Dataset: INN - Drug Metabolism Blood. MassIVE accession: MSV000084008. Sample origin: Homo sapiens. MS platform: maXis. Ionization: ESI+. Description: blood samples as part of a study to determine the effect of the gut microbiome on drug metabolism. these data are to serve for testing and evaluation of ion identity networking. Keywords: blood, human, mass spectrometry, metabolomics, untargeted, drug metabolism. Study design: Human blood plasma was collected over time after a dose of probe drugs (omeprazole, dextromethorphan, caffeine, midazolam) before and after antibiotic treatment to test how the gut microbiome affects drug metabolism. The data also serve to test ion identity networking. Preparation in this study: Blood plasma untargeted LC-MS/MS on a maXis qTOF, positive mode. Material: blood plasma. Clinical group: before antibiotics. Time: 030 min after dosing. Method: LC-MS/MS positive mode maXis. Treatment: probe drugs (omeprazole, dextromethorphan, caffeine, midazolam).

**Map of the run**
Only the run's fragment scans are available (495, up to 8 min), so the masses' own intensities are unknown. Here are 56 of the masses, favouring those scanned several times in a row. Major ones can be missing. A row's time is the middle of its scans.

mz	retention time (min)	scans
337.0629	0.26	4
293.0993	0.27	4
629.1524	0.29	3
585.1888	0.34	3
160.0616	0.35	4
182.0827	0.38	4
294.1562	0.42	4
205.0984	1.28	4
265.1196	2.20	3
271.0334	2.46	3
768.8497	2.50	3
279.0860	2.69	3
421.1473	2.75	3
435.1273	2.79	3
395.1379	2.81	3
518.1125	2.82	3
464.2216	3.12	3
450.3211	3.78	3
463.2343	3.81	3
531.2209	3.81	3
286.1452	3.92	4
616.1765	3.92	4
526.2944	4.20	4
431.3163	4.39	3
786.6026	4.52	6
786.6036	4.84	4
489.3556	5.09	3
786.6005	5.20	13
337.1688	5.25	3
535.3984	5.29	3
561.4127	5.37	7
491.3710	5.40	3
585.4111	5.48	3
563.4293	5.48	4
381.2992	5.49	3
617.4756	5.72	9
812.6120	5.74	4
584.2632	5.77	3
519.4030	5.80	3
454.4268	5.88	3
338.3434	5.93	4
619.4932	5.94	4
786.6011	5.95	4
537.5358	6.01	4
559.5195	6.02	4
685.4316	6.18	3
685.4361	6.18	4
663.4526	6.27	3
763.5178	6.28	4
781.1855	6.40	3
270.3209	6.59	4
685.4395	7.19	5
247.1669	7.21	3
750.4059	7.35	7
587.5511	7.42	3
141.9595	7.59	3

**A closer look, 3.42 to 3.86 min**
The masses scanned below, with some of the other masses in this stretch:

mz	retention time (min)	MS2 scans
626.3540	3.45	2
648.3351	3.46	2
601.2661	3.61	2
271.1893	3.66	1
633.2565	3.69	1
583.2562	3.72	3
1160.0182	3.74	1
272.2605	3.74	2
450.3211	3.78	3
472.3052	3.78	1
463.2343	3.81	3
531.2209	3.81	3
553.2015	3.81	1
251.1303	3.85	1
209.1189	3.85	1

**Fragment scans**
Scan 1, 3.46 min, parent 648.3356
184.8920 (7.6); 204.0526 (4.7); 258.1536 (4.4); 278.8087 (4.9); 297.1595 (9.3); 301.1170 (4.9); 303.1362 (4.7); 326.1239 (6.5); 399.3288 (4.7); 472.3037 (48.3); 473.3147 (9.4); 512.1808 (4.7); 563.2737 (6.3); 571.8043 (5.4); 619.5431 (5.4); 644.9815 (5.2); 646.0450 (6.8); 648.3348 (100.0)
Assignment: Tentative composition C32H51NNaO11+. A better scan would help confirm this.
Peak assignments:
  204.0526 C7H10NO6+
  399.3288 C27H43O2+
  472.3037 C26H43NNaO5+
  473.3147 C25H45O8+
  648.3348 precursor

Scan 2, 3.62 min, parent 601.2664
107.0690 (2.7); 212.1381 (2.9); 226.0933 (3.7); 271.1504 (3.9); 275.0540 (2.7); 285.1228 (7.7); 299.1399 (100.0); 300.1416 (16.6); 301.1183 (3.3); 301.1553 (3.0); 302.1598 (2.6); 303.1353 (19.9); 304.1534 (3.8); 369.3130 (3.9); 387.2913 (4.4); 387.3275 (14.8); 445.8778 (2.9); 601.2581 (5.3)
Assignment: Ion C33H37N4O7+, likely [M+H]+ of C33H36N4O7; structure open. Likely class: Tetrapyrroles and derivatives.

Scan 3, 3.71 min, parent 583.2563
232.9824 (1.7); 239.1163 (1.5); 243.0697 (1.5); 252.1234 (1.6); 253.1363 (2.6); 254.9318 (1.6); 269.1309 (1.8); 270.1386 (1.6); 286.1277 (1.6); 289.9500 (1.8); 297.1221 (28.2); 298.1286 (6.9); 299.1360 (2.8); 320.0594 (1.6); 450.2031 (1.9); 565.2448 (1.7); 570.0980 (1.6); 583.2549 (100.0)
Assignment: Ion C33H35N4O6+, likely [M+H]+ of C33H34N4O6; structure open.
Peak assignments:
  243.0697 C8H11N4O5+
  252.1234 C13H18NO4+
  253.1363 C16H17N2O+
  286.1277 C13H20NO6+
  298.1286 C14H20NO6+
  565.2448 C33H33N4O5+
  583.2549 precursor

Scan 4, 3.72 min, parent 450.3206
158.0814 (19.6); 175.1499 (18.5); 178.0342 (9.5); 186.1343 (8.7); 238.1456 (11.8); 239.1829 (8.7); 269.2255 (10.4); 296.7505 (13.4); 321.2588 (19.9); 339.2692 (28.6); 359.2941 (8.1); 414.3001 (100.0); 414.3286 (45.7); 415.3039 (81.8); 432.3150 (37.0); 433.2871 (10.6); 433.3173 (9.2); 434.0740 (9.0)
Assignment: Ion C26H44NO5+, likely [M+H]+ of C26H43NO5; structure open.
Peak assignments:
  158.0814 C7H12NO3+
  175.1499 C13H19+
  238.1456 C13H20NO3+
  269.2255 C20H29+
  321.2588 C24H33+
  339.2692 C24H35O+
  359.2941 C24H39O2+
  414.3001 C26H40NO3+
  432.3150 C26H42NO4+

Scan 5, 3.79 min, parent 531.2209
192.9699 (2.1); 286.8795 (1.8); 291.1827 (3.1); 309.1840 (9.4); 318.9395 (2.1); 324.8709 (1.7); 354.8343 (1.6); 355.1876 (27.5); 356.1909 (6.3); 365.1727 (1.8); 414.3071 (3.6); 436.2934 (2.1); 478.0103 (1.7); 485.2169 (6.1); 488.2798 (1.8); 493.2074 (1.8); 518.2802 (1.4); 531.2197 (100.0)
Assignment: Tentative composition C26H36NaO10+.
Peak assignments:
  291.1827 C14H27O6+
  355.1876 C20H28NaO4+
  485.2169 C25H34NaO8+
  531.2197 precursor

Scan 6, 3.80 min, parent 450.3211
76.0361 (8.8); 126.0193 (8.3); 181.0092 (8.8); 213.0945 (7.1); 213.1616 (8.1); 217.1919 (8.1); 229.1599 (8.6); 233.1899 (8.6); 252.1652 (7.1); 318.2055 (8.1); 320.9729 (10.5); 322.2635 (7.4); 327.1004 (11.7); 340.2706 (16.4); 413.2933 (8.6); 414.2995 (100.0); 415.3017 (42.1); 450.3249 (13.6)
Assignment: [M+H]+ of C26H43NO5; best candidate, uncertain: glycodeoxycholic acid, CC(CCC(=O)NCC(=O)O)C1CCC2C3CCC4CC(O)CCC4(C)C3CC(O)C12C. Likely class: Steroids and steroid derivatives.
Possible structures for C26H43NO5 [M+H]+ (probability):
  glycodeoxycholic acid, CC(CCC(=O)NCC(=O)O)C1CCC2C3CCC4CC(O)CCC4(C)C3CC(O)C12C 0.56
  Glycohyodeoxycholic acid, CC(CCC(=O)NCC(=O)O)C1CCC2C3CC(O)C4CC(O)CCC4(C)C3CCC12C 0.11
  CC(CCC(=O)NCC(=O)O)C1CCC2C3C(O)CC4C(O)CCCC4(C)C3CCC12C 0.04
  something else 0.29
Peak assignments:
  126.0193 C5H4NO3+
  213.1616 C16H21+
  229.1599 C16H21O+
  233.1899 C16H25O+
  318.2055 C19H28NO3+
  414.2995 C26H40NO3+
  450.3249 precursor

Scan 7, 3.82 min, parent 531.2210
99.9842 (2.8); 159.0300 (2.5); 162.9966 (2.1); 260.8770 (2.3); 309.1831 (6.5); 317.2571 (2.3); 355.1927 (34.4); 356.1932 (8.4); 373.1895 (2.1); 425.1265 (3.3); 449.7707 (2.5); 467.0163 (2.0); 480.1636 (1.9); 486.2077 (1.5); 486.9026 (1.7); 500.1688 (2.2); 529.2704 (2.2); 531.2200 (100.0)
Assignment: Tentative composition C26H36NaO10+.
Peak assignments:
  159.0300 C6H7O5+
  373.1895 C18H29O8+
  531.2200 precursor

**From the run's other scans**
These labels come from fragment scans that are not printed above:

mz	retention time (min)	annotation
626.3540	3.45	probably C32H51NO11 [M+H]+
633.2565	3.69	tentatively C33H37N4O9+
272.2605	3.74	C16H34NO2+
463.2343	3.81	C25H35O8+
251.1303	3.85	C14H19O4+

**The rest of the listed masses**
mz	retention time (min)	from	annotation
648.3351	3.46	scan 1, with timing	probably [M+Na]+ of the molecule that gives 626.3540 (C32H51NO11)
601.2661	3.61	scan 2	probably C33H36N4O7 [M+H]+
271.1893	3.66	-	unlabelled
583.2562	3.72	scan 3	probably C33H34N4O6 [M+H]+
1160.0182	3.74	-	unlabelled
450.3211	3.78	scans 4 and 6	tentatively glycodeoxycholic acid, C26H43NO5 [M+H]+
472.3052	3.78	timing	probably [M+Na]+ of the molecule that gives 450.3211 (tentatively glycodeoxycholic acid)
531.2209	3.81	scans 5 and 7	tentatively C26H36NaO10+
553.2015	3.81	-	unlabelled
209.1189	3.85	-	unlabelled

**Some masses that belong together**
- At 3.45 min, 2 masses probably come from one molecule, C32H51NO11: 626.3540 [M+H]+ and 648.3351 [M+Na]+.
- At 3.78 min, 2 masses probably come from one molecule, tentatively glycodeoxycholic acid (C26H43NO5): 450.3211 [M+H]+ and 472.3052 [M+Na]+.